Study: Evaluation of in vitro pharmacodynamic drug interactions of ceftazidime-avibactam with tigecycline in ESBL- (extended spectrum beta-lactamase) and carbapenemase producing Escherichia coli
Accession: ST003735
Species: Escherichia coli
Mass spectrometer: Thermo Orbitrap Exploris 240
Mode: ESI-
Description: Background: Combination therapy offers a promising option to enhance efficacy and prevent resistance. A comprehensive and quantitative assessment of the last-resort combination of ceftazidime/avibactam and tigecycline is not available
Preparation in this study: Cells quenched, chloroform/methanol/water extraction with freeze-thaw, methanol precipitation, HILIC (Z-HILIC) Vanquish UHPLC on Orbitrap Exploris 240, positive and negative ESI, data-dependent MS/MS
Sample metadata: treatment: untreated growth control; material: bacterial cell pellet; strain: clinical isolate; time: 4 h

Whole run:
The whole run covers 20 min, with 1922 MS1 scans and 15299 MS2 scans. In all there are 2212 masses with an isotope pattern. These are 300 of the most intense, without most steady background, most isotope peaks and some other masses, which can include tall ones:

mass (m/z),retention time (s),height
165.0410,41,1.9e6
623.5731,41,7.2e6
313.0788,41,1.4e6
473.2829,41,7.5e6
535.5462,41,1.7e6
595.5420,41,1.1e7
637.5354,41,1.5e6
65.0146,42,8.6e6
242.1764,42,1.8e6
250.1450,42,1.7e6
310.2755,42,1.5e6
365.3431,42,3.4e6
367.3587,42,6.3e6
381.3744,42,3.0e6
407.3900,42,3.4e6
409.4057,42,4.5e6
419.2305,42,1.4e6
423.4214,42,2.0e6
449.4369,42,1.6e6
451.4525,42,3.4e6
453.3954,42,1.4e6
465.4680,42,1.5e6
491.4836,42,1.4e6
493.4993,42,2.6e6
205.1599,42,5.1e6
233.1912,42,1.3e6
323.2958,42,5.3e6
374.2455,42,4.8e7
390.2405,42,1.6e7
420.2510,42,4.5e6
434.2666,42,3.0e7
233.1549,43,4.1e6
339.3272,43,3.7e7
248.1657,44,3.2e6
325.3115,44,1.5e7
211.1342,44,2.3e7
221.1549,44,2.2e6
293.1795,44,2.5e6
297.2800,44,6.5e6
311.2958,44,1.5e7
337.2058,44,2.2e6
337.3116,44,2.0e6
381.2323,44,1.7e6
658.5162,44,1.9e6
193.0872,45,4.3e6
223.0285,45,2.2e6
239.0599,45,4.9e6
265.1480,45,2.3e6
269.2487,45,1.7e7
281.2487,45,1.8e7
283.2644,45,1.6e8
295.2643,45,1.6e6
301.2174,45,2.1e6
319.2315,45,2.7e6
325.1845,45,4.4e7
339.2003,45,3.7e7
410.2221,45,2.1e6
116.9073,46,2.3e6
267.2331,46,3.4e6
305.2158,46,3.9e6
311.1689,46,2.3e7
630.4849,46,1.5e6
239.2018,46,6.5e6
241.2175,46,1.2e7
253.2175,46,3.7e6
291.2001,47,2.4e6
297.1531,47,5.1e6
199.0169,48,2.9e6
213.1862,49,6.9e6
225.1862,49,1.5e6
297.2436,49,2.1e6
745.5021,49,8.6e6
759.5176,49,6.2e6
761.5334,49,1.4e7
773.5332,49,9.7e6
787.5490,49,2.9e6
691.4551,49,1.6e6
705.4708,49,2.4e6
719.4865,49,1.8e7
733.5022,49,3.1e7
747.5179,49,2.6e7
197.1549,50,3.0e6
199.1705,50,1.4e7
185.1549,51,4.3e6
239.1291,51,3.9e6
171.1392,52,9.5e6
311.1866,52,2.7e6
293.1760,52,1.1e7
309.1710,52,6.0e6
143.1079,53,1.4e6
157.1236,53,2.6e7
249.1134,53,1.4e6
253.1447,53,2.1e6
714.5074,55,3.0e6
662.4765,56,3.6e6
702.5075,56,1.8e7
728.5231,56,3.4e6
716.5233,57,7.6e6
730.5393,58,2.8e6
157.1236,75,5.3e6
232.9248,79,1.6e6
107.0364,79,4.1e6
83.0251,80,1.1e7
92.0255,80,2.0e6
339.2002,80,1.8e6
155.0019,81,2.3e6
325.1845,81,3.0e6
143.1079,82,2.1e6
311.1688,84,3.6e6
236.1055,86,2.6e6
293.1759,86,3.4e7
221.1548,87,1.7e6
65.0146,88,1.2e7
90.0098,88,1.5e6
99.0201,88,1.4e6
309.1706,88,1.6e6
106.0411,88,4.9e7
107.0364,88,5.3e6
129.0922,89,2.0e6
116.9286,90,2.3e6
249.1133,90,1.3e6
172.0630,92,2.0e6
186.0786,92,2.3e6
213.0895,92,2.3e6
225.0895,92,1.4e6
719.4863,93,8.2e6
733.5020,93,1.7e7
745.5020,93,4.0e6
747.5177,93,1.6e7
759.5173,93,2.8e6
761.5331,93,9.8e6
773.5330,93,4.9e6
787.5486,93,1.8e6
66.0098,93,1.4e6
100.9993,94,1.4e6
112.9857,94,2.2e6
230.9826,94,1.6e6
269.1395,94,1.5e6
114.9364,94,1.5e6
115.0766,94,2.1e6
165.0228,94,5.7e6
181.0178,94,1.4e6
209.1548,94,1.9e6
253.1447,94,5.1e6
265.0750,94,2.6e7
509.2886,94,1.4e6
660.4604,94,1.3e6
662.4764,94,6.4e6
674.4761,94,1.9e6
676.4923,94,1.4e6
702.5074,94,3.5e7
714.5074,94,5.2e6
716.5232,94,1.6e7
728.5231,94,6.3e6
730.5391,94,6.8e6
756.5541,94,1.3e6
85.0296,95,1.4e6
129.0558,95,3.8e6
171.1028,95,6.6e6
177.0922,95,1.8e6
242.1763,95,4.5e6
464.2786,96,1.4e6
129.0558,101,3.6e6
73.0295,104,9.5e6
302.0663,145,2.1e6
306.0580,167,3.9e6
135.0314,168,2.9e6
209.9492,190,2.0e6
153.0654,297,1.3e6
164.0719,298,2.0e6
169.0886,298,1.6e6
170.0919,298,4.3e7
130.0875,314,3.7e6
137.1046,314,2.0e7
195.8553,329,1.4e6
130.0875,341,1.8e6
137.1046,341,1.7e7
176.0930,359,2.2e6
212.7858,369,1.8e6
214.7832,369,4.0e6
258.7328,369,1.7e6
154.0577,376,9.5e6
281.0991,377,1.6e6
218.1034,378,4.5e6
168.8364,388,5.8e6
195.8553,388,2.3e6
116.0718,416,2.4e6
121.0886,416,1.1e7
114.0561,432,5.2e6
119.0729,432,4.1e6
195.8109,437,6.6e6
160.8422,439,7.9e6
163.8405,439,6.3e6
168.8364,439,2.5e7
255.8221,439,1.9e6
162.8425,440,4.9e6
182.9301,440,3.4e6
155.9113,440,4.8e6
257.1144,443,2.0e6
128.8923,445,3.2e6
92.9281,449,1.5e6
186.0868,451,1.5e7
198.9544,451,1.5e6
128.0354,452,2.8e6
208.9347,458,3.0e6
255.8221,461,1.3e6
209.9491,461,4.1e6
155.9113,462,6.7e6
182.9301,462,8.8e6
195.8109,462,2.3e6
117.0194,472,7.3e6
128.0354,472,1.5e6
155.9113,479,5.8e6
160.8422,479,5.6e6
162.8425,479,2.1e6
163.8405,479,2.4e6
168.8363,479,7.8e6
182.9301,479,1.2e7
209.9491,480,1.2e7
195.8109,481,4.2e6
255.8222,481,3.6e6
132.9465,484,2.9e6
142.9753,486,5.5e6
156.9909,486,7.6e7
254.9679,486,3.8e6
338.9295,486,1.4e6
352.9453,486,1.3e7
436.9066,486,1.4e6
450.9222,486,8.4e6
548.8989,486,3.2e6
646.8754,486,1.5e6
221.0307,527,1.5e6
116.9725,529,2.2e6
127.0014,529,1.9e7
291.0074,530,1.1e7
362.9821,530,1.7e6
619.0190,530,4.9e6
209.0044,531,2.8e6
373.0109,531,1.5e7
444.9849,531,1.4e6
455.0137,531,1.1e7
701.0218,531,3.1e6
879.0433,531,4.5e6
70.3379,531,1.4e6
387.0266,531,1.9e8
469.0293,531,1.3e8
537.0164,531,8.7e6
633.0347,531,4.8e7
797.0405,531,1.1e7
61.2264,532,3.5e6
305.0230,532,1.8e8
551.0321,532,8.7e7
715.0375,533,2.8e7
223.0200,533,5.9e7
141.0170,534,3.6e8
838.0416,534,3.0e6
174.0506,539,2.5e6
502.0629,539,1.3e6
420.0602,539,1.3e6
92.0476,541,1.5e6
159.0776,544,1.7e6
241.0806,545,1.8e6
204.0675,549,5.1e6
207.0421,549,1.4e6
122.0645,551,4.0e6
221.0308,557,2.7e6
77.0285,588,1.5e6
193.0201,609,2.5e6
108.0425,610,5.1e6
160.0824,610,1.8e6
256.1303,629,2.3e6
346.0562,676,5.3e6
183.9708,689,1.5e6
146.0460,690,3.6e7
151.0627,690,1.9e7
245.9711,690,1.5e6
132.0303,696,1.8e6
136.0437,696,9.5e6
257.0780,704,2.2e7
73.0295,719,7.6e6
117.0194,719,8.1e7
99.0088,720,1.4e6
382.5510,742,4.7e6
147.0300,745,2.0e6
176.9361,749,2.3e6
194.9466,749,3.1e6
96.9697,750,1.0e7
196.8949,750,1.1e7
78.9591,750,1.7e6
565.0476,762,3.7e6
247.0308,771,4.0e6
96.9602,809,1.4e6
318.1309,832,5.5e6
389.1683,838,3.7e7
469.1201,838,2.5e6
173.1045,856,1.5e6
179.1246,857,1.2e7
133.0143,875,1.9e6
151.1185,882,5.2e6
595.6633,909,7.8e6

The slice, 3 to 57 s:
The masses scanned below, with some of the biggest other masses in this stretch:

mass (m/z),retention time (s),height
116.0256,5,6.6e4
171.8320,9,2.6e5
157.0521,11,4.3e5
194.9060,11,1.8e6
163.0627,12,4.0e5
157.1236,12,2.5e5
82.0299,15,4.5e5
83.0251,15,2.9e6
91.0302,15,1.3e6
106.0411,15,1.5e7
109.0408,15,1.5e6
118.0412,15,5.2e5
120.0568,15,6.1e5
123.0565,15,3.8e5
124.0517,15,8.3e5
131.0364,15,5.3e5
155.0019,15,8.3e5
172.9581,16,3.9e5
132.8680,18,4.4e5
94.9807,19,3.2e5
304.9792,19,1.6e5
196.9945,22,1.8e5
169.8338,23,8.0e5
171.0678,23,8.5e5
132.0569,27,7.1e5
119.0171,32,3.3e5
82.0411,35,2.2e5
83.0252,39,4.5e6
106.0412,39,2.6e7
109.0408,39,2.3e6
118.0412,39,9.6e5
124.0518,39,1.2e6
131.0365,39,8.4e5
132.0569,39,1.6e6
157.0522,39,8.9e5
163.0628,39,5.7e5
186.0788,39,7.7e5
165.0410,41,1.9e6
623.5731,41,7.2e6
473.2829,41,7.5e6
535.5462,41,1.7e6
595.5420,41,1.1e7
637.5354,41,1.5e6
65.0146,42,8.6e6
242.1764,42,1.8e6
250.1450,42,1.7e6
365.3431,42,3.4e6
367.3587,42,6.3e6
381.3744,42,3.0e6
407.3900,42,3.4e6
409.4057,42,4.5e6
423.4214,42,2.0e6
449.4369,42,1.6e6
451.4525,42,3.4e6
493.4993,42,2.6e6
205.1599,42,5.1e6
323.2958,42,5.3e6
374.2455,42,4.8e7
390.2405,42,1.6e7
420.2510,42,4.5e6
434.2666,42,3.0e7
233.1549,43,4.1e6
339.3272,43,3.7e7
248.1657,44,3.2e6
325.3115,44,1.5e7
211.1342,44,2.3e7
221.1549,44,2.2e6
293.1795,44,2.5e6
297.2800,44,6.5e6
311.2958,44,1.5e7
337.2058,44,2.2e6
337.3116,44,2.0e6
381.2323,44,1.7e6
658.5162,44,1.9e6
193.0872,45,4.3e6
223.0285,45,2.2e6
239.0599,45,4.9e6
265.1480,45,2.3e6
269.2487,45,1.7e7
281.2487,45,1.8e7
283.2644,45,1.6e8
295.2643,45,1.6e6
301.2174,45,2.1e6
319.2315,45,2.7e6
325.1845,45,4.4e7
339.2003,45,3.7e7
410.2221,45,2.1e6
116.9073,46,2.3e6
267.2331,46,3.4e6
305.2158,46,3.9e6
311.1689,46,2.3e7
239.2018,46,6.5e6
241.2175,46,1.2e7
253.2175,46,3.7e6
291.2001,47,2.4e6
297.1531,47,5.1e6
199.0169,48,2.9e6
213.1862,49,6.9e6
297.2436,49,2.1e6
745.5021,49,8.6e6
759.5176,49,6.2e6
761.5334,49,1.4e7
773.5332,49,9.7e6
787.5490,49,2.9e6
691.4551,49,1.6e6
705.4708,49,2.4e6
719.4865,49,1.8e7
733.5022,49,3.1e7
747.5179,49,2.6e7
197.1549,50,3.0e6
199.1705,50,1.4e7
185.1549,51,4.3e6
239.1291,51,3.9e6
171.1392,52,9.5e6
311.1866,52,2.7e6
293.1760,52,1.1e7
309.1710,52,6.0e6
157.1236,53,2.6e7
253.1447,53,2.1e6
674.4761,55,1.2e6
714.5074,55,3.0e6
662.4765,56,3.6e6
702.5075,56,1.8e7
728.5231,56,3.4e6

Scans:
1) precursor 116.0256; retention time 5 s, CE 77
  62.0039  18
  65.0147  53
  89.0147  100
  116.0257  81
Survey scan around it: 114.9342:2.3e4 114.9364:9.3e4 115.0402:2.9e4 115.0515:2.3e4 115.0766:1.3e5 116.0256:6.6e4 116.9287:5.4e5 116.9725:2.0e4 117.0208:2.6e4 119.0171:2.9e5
Likely formula C6H3N3 ([M-H]-, ion C6H2N3-).
Assigned peaks: 116.0257: C6H2N3- (precursor); 62.0039: C4N-

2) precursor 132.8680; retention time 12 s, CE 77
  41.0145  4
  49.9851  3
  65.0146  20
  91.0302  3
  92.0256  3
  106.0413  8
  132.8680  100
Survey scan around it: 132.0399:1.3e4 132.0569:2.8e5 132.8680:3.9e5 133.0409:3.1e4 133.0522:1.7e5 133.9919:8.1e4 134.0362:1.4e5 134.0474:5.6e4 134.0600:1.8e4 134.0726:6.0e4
Formula: undetermined. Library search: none.

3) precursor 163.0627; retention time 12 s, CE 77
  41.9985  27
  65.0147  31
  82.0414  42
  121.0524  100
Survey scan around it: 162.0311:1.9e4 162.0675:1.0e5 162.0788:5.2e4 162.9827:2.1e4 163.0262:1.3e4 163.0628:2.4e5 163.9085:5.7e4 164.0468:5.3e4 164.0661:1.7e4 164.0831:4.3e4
Likely formula C7H8N4O ([M-H]-, ion C7H7N4O-).
Possible structures for C7H8N4O [M-H]- (probability): 2,5-dimethyl-1H-[1,2,4]triazolo[1,5-a]pyrimidin-7-one, Cc1cc(=O)n2[nH]c(C)nc2n1 13%; CC(=O)Nc1ccnn1CC#N (in silico) 3%; something else 84%
Assigned peaks: 121.0524: C5H5N4-; 82.0414: C3H4N3-; 65.0147: C3HN2-; 41.9985: CNO-

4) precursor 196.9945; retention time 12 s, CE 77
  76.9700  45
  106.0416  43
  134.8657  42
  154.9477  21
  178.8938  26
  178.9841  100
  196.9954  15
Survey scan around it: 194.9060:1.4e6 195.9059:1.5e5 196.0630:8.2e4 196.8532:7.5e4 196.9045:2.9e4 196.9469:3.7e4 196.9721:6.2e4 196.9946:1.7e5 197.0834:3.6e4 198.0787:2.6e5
Reads as inorganic or metal-containing ion. The spectrum may be mixed.

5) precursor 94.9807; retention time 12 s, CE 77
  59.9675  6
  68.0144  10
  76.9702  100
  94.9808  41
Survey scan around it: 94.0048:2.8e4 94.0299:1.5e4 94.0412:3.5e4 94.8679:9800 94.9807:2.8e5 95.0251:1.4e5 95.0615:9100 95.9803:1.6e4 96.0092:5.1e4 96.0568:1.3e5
Reads as inorganic or metal-containing ion.

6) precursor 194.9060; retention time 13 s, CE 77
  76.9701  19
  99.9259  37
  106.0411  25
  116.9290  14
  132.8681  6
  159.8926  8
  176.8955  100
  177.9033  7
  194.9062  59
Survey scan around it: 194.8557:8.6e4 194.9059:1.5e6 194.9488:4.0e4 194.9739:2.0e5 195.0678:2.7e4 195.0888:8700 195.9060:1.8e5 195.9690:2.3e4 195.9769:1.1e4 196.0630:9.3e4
Reads as inorganic or metal-containing ion.

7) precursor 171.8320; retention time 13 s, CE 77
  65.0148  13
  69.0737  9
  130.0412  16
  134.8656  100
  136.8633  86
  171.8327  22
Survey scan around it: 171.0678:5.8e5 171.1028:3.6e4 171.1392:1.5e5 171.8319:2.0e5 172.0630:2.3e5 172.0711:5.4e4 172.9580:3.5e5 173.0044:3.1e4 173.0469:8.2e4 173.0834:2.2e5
Reads as inorganic or metal-containing ion. A better scan would help confirm this. The spectrum may be mixed.

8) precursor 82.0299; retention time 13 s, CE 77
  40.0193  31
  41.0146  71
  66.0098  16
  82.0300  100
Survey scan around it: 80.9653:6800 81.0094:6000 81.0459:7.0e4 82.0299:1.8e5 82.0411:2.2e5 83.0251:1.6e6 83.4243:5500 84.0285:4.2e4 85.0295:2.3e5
Tentative composition C4H4NO-. A better scan would help confirm this. The spectrum may be mixed.

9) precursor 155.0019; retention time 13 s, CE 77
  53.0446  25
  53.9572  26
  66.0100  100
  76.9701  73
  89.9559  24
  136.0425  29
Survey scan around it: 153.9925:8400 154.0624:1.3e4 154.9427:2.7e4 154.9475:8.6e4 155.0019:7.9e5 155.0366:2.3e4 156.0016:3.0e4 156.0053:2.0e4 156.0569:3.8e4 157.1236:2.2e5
Tentative composition C3H7O5S-. A better scan would help confirm this.

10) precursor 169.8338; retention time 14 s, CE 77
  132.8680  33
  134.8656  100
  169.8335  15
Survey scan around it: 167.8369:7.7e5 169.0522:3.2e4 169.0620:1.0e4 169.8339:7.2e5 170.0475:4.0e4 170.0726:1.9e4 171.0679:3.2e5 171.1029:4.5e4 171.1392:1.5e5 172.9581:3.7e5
Reads as inorganic or metal-containing ion.

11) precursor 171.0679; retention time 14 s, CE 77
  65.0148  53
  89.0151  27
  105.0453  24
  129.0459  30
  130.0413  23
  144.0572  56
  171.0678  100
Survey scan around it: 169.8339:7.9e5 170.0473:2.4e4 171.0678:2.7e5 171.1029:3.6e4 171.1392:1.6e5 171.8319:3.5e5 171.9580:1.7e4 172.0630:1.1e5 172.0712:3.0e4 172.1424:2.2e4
Composition C9H7N4-; not identified further. A better scan would help confirm this.
Assigned peaks: 171.0678: C9H7N4- (precursor); 144.0572: C8H6N3-; 130.0413: C7H4N3-; 129.0459: C8H5N2-; 105.0453: C6H5N2-; 65.0148: C3HN2-

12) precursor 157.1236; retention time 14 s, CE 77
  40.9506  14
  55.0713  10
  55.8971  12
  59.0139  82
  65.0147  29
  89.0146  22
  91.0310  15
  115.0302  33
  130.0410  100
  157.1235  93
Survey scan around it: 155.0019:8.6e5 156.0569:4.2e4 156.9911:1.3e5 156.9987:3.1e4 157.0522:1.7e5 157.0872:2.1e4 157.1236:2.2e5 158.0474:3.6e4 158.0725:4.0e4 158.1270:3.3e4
Likely formula C9H18O2 ([M-H]-, ion C9H17O2-). The spectrum may be mixed.

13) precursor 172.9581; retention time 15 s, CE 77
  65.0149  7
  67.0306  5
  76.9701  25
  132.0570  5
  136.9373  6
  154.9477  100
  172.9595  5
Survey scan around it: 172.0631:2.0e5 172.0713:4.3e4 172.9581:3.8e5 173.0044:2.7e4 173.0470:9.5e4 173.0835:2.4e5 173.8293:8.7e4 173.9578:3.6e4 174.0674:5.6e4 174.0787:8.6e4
Composition C2H5O5S2-; not identified further. A better scan would help confirm this. The spectrum may be mixed.
Assigned peaks: 172.9595: C2H5O5S2- (precursor); 154.9477: C2H3O4S2-; 136.9373: C2HO3S2-; 76.9701: CHO2S-

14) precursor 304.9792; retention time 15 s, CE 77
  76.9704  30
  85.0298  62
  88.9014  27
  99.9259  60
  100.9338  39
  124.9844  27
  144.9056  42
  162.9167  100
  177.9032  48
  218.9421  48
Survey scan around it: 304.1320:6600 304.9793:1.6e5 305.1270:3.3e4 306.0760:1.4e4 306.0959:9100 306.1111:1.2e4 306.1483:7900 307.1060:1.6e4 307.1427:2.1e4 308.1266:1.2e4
Reads as inorganic or metal-containing ion.

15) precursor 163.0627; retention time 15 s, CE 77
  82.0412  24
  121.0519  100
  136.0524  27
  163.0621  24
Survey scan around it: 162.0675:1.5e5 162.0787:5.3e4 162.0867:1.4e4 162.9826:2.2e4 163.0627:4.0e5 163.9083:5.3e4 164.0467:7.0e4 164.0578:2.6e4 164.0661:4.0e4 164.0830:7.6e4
Likely formula C7H8N4O ([M-H]-, ion C7H7N4O-).
Assigned peaks: 163.0621: C7H7N4O- (precursor); 136.0524: C6H6N3O-; 121.0519: C5H5N4-; 82.0412: C3H4N3-

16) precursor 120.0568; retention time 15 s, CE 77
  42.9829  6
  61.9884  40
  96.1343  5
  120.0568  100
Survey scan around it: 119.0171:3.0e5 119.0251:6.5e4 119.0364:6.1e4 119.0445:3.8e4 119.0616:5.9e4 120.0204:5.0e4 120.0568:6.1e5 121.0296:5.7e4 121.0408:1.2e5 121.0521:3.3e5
Composition C6H6N3-; not identified further. A better scan would help confirm this.

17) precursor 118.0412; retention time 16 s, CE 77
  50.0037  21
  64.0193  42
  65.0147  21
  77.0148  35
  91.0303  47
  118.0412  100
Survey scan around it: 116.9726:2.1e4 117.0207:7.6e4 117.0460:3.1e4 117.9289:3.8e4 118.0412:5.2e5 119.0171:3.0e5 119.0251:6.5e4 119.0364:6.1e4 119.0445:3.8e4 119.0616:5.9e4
Composition C6H4N3-; not identified further.
Assigned peaks: 118.0412: C6H4N3- (precursor); 91.0303: C5H3N2-; 77.0148: C4HN2-; 65.0147: C3HN2-; 64.0193: C4H2N-; 50.0037: C3N-

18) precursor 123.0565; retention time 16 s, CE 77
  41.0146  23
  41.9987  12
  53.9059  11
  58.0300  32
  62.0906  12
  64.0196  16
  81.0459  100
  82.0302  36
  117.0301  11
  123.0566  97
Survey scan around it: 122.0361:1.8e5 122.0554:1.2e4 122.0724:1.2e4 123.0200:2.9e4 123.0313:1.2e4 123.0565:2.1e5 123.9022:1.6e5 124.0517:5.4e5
Likely formula C6H8N2O ([M-H]-, ion C6H7N2O-).
Possible structures for C6H8N2O [M-H]- (probability): 2-methyl-4-methylidene-1H-pyrimidin-6-one, C=C1CC(=O)NC(C)=N1 16%; N-[(E)-1-cyanoprop-1-en-2-yl]acetamide, CC(=O)NC(C)=CC#N 16%; N-(2H-pyrrol-5-yl)acetamide, CC(=O)NC1=NCC=C1 16%; something else 52%
Assigned peaks: 123.0566: C6H7N2O- (precursor); 82.0302: C4H4NO-; 81.0459: C4H5N2-; 64.0196: C4H2N-; 58.0300: C2H4NO-; 41.9987: CNO-

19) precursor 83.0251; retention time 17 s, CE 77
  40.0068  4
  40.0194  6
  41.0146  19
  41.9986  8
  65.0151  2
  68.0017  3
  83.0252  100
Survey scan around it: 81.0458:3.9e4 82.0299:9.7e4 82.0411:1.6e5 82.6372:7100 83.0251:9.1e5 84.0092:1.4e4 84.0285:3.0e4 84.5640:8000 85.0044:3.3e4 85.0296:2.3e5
Composition C3H3N2O-; not identified further.
Assigned peaks: 83.0252: C3H3N2O- (precursor); 68.0017: C2N2O-•; 65.0151: C3HN2-; 41.9986: CNO-; 40.0194: C2H2N-

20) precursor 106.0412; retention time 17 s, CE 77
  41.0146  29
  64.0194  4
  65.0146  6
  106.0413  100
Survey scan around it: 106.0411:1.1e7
Likely formula C5H5N3 ([M-H]-, ion C5H4N3-).
Possible structures for C5H5N3 [M-H]- (probability): 5-ethynyl-1H-imidazol-2-amine, C#Cc1cnc(N)[nH]1 6%; CC(CC#N)=NC#N (in silico) 4%; something else 90%
Assigned peaks: 106.0413: C5H4N3- (precursor); 65.0146: C3HN2-; 64.0194: C4H2N-

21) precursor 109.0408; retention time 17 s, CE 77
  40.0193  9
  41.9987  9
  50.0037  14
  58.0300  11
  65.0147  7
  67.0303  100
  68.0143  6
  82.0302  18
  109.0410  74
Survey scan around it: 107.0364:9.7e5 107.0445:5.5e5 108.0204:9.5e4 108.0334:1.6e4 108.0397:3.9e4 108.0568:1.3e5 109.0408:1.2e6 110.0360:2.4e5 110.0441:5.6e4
Likely formula C5H6N2O ([M-H]-, ion C5H5N2O-).
Possible structures for C5H6N2O [M-H]- (probability): N-[(Z)-2-cyanoethenyl]acetamide, CC(=O)NC=CC#N 31%; N-(1-cyanoethenyl)acetamide, C=C(C#N)NC(C)=O 8%; something else 61%
Assigned peaks: 109.0410: C5H5N2O- (precursor); 82.0302: C4H4NO-; 68.0143: C3H2NO-; 67.0303: C3H3N2-; 65.0147: C3HN2-; 50.0037: C3N-; 41.9987: CNO-; 40.0193: C2H2N-

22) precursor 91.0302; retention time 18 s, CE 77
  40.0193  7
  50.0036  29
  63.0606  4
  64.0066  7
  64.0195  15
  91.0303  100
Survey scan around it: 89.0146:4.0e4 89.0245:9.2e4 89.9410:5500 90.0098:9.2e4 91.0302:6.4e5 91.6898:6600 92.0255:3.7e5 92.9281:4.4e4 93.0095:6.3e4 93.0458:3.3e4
Composition C5H3N2-; not identified further.
Assigned peaks: 91.0303: C5H3N2- (precursor); 64.0195: C4H2N-; 64.0066: C3N2-•; 50.0036: C3N-

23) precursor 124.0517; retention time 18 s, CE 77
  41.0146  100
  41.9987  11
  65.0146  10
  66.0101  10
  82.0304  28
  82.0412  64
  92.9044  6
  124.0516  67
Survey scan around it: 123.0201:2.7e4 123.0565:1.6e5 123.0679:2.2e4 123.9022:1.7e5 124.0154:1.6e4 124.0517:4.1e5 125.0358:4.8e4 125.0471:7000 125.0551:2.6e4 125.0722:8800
Composition C5H6N3O-; not identified further.
Assigned peaks: 124.0516: C5H6N3O- (precursor); 82.0412: C3H4N3-; 82.0304: C4H4NO-; 65.0146: C3HN2-; 41.9987: CNO-

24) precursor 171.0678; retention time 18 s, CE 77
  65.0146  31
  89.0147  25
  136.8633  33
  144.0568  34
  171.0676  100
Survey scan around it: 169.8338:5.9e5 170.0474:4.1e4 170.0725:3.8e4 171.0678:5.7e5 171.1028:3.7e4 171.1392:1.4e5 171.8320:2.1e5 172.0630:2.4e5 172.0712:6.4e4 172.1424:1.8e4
Composition C9H7N4-; not identified further.
Possible structures for C9H8N4 [M-H]- (probability): 2-ethylpropane-1,1,3,3-tetracarbonitrile, CCC(C(C#N)C#N)C(C#N)C#N 8%; 2,2-dimethylpropane-1,1,3,3-tetracarbonitrile, CC(C)(C(C#N)C#N)C(C#N)C#N 8%; 2-amino-4,6-dimethylpyridine-3,5-dicarbonitrile, Cc1nc(N)c(C#N)c(C)c1C#N 5%; CCCC(C#N)(C#N)C(C#N)C#N (in silico) 4%; pentane-1,3,3,5-tetracarbonitrile, N#CCCC(C#N)(C#N)CCC#N 3%; something else 72%
Assigned peaks: 171.0676: C9H7N4- (precursor); 144.0568: C8H6N3-; 65.0146: C3HN2-

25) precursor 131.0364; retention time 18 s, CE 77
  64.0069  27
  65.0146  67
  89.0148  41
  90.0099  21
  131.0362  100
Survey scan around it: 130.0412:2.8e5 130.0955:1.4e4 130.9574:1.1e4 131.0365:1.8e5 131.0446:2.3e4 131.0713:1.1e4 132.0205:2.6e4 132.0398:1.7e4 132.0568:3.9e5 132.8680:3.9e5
Composition C6H3N4-; not identified further. Class: Organonitrogen compounds.
Assigned peaks: 131.0362: C6H3N4- (precursor); 90.0099: C4N3-; 65.0146: C3HN2-; 64.0069: C3N2-•

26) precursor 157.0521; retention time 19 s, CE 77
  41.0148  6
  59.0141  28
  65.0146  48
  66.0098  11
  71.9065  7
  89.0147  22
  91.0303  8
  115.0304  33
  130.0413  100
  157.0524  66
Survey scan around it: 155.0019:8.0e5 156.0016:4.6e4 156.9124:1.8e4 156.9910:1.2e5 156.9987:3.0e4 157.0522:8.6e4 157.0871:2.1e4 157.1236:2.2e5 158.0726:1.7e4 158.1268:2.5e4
Likely formula C8H6N4 ([M-H]-, ion C8H5N4-).
Possible structures for C8H6N4 [M-H]- (probability): [3-(cyanoamino)phenyl]cyanamide, N#CNc1cccc(NC#N)c1 5%; [2-(cyanoamino)phenyl]cyanamide, N#CNc1ccccc1NC#N 5%; quinoxaline-2,3-diimine, N=C1N=c2ccccc2=NC1=N 5%; [4-(cyanoamino)phenyl]cyanamide, N#CNc1ccc(NC#N)cc1 4%; something else 81%
Assigned peaks: 157.0524: C8H5N4- (precursor); 130.0413: C7H4N3-; 91.0303: C5H3N2-; 65.0146: C3HN2-

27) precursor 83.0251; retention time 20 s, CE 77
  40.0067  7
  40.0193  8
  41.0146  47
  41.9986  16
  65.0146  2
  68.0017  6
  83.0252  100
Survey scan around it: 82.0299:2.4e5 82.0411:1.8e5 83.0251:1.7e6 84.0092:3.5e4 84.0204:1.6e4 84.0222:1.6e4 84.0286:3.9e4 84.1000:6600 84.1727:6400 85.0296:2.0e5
Likely formula C3H4N2O ([M-H]-, ion C3H3N2O-).
Possible structures for C3H4N2O [M-H]- (probability): N-cyanoacetamide, CC(=O)NC#N 25%; something else 75%
Assigned peaks: 83.0252: C3H3N2O- (precursor); 68.0017: C2N2O-•; 65.0146: C3HN2-; 41.9986: CNO-; 40.0193: C2H2N-

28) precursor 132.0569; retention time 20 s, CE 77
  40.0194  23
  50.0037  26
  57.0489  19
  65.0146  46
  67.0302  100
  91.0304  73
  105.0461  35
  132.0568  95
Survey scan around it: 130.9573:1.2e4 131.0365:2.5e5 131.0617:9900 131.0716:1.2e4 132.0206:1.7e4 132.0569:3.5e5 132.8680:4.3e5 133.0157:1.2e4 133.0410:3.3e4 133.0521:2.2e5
Composition C7H6N3-; not identified further.
Assigned peaks: 132.0568: C7H6N3- (precursor); 105.0461: C6H5N2-; 91.0304: C5H3N2-; 67.0302: C3H3N2-; 65.0146: C3HN2-; 50.0037: C3N-; 40.0194: C2H2N-

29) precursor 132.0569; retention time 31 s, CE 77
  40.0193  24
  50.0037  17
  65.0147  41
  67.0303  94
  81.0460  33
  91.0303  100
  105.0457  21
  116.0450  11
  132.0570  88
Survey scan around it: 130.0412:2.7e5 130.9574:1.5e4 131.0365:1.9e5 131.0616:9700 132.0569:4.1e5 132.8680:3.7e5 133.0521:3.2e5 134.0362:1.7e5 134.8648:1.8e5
Composition C7H6N3-; not identified further.
Assigned peaks: 132.0570: C7H6N3- (precursor); 105.0457: C6H5N2-; 91.0303: C5H3N2-; 67.0303: C3H3N2-; 65.0147: C3HN2-; 50.0037: C3N-; 40.0193: C2H2N-

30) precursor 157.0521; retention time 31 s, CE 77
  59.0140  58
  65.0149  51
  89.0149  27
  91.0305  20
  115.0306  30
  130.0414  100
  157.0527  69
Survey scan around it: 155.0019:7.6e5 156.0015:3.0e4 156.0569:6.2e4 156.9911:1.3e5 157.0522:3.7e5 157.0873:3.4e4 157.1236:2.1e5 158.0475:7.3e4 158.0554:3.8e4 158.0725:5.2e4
Likely formula C8H6N4 ([M-H]-, ion C8H5N4-).
Possible structures for C8H6N4 [M-H]- (probability): [3-(cyanoamino)phenyl]cyanamide, N#CNc1cccc(NC#N)c1 5%; [2-(cyanoamino)phenyl]cyanamide, N#CNc1ccccc1NC#N 5%; quinoxaline-2,3-diimine, N=C1N=c2ccccc2=NC1=N 5%; [4-(cyanoamino)phenyl]cyanamide, N#CNc1ccc(NC#N)cc1 4%; something else 81%
Assigned peaks: 157.0527: C8H5N4- (precursor); 130.0414: C7H4N3-; 91.0305: C5H3N2-; 65.0149: C3HN2-

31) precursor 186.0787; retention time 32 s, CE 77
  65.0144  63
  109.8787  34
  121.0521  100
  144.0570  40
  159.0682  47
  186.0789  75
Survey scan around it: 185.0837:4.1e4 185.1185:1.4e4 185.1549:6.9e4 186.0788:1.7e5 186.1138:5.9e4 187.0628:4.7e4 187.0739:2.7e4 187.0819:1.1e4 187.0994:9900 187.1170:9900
Likely formula C9H9N5 ([M-H]-, ion C9H8N5-).
Assigned peaks: 186.0789: C9H8N5- (precursor); 159.0682: C8H7N4-; 144.0570: C8H6N3-; 121.0521: C5H5N4-; 65.0144: C3HN2-

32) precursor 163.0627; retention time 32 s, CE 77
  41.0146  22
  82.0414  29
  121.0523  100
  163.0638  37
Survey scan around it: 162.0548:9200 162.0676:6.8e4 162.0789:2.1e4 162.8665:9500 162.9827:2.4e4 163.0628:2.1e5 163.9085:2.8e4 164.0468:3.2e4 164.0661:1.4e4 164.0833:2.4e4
Likely formula C7H8N4O ([M-H]-, ion C7H7N4O-).
Assigned peaks: 163.0638: C7H7N4O- (precursor); 121.0523: C5H5N4-; 82.0414: C3H4N3-

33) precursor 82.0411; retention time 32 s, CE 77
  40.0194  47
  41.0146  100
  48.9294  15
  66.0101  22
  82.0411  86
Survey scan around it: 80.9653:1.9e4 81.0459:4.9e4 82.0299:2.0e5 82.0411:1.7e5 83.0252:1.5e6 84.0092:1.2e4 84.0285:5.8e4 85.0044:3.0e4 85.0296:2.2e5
Composition C3H4N3-; not identified further.
Assigned peaks: 82.0411: C3H4N3- (precursor); 40.0194: C2H2N-

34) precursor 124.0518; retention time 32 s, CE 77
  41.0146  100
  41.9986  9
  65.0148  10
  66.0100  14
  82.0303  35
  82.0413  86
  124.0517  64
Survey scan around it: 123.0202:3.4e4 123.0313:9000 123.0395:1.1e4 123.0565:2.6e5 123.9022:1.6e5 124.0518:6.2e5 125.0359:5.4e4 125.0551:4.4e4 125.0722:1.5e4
Composition C5H6N3O-; not identified further.
Assigned peaks: 124.0517: C5H6N3O- (precursor); 82.0413: C3H4N3-; 82.0303: C4H4NO-; 65.0148: C3HN2-; 41.9986: CNO-

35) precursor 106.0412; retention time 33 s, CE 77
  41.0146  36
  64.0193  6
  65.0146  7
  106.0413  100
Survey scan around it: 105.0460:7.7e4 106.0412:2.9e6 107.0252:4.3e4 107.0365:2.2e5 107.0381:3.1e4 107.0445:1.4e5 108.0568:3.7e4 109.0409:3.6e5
Likely formula C5H5N3 ([M-H]-, ion C5H4N3-).
Possible structures for C5H5N3 [M-H]- (probability): 5-ethynyl-1H-imidazol-2-amine, C#Cc1cnc(N)[nH]1 6%; CC(CC#N)=NC#N (in silico) 4%; something else 90%
Assigned peaks: 106.0413: C5H4N3- (precursor); 65.0146: C3HN2-; 64.0193: C4H2N-

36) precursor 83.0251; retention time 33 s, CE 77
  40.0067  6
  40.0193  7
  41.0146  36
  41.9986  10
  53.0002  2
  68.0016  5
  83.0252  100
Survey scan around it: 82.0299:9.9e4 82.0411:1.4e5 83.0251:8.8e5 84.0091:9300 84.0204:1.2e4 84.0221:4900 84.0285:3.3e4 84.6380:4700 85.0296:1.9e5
Likely formula C3H4N2O ([M-H]-, ion C3H3N2O-).
Possible structures for C3H4N2O [M-H]- (probability): N-cyanoacetamide, CC(=O)NC#N 25%; something else 75%
Assigned peaks: 83.0252: C3H3N2O- (precursor); 68.0016: C2N2O-•; 41.9986: CNO-; 40.0193: C2H2N-

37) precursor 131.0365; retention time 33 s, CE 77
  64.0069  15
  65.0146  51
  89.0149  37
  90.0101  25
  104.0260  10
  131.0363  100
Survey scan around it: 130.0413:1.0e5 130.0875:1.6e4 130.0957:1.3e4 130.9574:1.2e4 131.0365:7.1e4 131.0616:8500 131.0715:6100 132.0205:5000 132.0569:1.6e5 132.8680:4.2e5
Composition C6H3N4-; not identified further. Class: Organonitrogen compounds.
Assigned peaks: 131.0363: C6H3N4- (precursor); 90.0101: C4N3-; 65.0146: C3HN2-; 64.0069: C3N2-•

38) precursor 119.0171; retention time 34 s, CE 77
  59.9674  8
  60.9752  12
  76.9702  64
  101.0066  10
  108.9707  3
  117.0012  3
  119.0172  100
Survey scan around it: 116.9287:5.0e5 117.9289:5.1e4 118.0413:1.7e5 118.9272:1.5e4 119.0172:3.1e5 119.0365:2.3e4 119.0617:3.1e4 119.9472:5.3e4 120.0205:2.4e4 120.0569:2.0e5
Tentative composition C4H7O2S-. Class: Sulfonyls.
Assigned peaks: 119.0172: C4H7O2S- (precursor); 101.0066: C4H5OS-; 76.9702: CHO2S-; 60.9752: CHOS-

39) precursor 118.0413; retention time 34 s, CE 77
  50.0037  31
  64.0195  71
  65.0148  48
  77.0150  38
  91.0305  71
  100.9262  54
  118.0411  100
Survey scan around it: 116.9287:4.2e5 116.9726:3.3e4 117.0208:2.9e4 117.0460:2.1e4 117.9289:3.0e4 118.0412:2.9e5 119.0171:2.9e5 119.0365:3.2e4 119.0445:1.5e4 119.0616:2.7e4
Likely formula C6H5N3 ([M-H]-, ion C6H4N3-).
Possible structures for C6H5N3 [M-H]- (probability): 5H-pyrrolo[2,3-b]pyrazine, c1cnc2[nH]ccc2n1 7%; propane-1,1,3-tricarbonitrile, N#CCCC(C#N)C#N 5%; Pyrazolopyrimidine, c1cnc2ccnn2c1 3%; something else 85%
Assigned peaks: 118.0411: C6H4N3- (precursor); 91.0305: C5H3N2-; 77.0150: C4HN2-; 65.0148: C3HN2-; 64.0195: C4H2N-; 50.0037: C3N-

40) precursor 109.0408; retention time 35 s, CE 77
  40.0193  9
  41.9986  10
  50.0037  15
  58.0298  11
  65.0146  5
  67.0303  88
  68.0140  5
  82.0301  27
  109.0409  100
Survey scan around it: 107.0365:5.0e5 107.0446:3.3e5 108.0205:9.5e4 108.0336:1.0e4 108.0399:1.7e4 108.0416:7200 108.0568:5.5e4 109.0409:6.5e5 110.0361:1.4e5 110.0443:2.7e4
Likely formula C5H6N2O ([M-H]-, ion C5H5N2O-).
Possible structures for C5H6N2O [M-H]- (probability): N-[(Z)-2-cyanoethenyl]acetamide, CC(=O)NC=CC#N 31%; N-(1-cyanoethenyl)acetamide, C=C(C#N)NC(C)=O 8%; something else 61%
Assigned peaks: 109.0409: C5H5N2O- (precursor); 82.0301: C4H4NO-; 68.0140: C3H2NO-; 67.0303: C3H3N2-; 65.0146: C3HN2-; 50.0037: C3N-; 41.9986: CNO-; 40.0193: C2H2N-

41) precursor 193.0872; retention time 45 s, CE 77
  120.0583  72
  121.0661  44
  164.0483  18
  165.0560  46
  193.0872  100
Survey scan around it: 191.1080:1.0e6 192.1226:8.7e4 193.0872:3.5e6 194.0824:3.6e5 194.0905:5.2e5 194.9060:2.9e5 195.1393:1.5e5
Likely formula C11H14O3 ([M-H]-, ion C11H13O3-). Class: Benzene and substituted derivatives.
Assigned peaks: 193.0872: C11H13O3- (precursor); 165.0560: C9H9O3-; 164.0483: C9H8O3-•; 121.0661: C8H9O-; 120.0583: C8H8O-•

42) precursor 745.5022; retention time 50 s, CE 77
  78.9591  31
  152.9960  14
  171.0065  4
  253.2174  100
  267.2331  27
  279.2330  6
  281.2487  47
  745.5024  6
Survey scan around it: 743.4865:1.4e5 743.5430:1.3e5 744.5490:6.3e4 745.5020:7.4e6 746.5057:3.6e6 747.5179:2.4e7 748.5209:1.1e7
Level 3: PG 34:2 | C40H75O10P | [M-H]-.
Assigned peaks: 745.5024: C40H74O10P- (precursor); 281.2487: C18H33O2-; 279.2330: C18H31O2-; 267.2331: C17H31O2-; 253.2174: C16H29O2-; 171.0065: C3H8O6P-; 152.9960: C3H6O5P-; 78.9591: O3P-

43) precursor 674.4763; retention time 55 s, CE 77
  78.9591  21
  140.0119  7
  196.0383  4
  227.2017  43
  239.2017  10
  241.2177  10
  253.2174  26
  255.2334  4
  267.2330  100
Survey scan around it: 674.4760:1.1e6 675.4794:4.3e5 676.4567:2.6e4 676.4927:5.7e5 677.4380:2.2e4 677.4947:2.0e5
Lipid: PE 14:0_17:1 (C36H70NO8P, [M-H]-).
Assigned peaks: 267.2330: C17H31O2-; 255.2334: C16H31O2-; 253.2174: C16H29O2-; 241.2177: C15H29O2-; 239.2017: C15H27O2-; 227.2017: C14H27O2-; 196.0383: C5H11NO5P-; 140.0119: C2H7NO4P-; 78.9591: O3P-

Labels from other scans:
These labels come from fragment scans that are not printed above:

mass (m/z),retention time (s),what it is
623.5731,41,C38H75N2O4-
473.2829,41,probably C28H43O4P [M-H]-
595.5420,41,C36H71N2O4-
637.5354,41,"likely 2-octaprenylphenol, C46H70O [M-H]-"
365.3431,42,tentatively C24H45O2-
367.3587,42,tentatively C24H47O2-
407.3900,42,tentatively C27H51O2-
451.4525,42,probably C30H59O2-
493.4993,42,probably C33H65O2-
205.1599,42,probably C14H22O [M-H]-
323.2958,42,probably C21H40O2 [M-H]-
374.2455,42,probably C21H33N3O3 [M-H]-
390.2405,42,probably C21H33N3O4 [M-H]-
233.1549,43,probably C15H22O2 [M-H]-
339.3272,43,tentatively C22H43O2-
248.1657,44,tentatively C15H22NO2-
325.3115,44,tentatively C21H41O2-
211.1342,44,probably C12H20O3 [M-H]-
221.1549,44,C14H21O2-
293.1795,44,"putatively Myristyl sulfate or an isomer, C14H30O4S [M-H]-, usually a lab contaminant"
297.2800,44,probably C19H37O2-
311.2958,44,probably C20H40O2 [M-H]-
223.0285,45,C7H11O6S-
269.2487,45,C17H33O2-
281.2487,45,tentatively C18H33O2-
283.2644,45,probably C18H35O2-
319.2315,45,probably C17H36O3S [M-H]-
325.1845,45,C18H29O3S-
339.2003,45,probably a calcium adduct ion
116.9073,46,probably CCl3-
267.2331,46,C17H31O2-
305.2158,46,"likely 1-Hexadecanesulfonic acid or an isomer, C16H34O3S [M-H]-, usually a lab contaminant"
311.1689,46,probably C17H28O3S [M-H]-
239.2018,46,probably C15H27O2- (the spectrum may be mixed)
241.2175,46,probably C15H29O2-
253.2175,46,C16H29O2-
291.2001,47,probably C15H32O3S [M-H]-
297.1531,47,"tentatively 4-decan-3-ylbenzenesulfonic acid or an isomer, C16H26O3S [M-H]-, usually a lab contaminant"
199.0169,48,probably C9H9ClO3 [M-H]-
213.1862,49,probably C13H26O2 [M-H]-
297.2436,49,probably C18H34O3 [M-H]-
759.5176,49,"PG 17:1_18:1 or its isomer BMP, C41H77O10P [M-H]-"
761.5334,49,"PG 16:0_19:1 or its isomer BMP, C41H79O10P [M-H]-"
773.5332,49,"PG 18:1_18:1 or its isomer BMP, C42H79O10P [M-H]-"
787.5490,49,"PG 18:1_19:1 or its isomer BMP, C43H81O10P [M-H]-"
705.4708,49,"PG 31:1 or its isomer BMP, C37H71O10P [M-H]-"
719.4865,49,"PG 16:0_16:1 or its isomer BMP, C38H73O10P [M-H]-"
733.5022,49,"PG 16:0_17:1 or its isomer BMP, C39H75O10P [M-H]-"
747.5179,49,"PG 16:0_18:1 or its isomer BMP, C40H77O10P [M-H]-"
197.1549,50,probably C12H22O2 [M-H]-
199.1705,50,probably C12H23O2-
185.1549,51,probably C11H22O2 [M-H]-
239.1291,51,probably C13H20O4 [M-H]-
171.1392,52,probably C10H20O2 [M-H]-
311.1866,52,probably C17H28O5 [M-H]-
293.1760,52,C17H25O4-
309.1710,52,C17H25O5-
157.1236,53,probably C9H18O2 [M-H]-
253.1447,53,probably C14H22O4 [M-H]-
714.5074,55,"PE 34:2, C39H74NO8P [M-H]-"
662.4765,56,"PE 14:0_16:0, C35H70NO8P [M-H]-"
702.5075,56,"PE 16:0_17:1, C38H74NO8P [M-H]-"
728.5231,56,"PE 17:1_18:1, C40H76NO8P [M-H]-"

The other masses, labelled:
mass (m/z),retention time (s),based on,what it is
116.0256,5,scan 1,probably C6H3N3 [M-H]-
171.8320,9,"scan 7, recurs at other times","probably an inorganic or metal-containing ion (perhaps background, or a peak's tail)"
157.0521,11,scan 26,probably C8H6N4 [M-H]-
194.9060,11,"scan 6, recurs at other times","probably an inorganic or metal-containing ion (perhaps background, or a peak's tail)"
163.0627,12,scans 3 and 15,probably C7H8N4O [M-H]-
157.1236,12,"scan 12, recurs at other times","probably C9H18O2 [M-H]- (the spectrum may be mixed) (perhaps background, or a peak's tail)"
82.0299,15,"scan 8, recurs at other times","tentatively C4H4NO- (the spectrum may be mixed) (perhaps background, or a peak's tail)"
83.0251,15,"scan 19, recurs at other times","C3H3N2O- (perhaps background, or a peak's tail)"
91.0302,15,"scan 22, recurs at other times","C5H3N2- (perhaps background, or a peak's tail)"
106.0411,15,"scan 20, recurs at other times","probably C5H5N3 [M-H]- (perhaps background, or a peak's tail)"
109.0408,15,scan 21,probably C5H6N2O [M-H]-
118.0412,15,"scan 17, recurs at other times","C6H4N3- (perhaps background, or a peak's tail)"
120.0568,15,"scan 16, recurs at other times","probably C6H6N3- (perhaps background, or a peak's tail)"
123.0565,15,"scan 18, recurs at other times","probably C6H8N2O [M-H]- (perhaps background, or a peak's tail)"
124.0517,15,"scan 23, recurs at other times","C5H6N3O- (perhaps background, or a peak's tail)"
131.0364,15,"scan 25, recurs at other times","C6H3N4- (perhaps background, or a peak's tail)"
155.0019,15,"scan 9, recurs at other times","tentatively C3H7O5S- (perhaps background, or a peak's tail)"
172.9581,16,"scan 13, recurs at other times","probably C2H5O5S2- (the spectrum may be mixed) (perhaps background, or a peak's tail)"
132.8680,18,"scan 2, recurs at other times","unlabelled (perhaps background, or a peak's tail)"
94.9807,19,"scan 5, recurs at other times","probably an inorganic or metal-containing ion (perhaps background, or a peak's tail)"
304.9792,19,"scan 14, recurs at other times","probably an inorganic or metal-containing ion (perhaps background, or a peak's tail)"
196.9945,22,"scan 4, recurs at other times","probably an inorganic or metal-containing ion (perhaps background, or a peak's tail)"
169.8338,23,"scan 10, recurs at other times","probably an inorganic or metal-containing ion (perhaps background, or a peak's tail)"
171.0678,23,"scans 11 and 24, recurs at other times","probably C9H7N4- (perhaps background, or a peak's tail)"
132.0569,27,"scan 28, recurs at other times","C7H6N3- (perhaps background, or a peak's tail)"
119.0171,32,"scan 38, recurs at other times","tentatively C4H7O2S- (perhaps background, or a peak's tail)"
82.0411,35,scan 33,C3H4N3-
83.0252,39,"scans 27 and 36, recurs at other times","probably C3H4N2O [M-H]- (perhaps background, or a peak's tail)"
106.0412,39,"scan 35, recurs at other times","probably C5H5N3 [M-H]- (perhaps background, or a peak's tail)"
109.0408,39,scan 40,probably C5H6N2O [M-H]-
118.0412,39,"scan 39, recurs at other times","probably C6H5N3 [M-H]- (perhaps background, or a peak's tail)"
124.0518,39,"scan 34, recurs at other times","C5H6N3O- (perhaps background, or a peak's tail)"
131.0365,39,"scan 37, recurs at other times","C6H3N4- (perhaps background, or a peak's tail)"
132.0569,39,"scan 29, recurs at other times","C7H6N3- (perhaps background, or a peak's tail)"
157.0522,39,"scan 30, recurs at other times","probably C8H6N4 [M-H]- (perhaps background, or a peak's tail)"
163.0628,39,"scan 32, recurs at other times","probably C7H8N4O [M-H]- (perhaps background, or a peak's tail)"
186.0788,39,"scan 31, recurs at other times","probably C9H9N5 [M-H]- (perhaps background, or a peak's tail)"
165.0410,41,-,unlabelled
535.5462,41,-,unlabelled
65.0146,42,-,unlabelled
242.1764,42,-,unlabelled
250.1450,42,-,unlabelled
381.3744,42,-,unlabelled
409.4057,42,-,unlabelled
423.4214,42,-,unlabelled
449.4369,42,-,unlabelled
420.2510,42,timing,probably [M+HCOO]- of the molecule that gives 374.2455 (C21H33N3O3)
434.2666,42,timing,probably [M+CH3COO]- of the molecule that gives 374.2455 (C21H33N3O3)
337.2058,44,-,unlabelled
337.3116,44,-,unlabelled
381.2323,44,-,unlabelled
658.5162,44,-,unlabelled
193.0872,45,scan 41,probably C11H14O3 [M-H]-
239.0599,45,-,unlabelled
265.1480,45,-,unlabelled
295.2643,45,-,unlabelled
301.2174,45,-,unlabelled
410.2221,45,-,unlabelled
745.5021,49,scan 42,"PG 34:2 or its isomer BMP, C40H75O10P [M-H]-"
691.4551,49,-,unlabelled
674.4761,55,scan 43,"PE 14:0_17:1, C36H70NO8P [M-H]-"

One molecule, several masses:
- At 42 s, 3 masses probably come from one molecule, C21H33N3O3: 374.2455 [M-H]-, 420.2510 [M+HCOO]- and 434.2666 [M+CH3COO]-.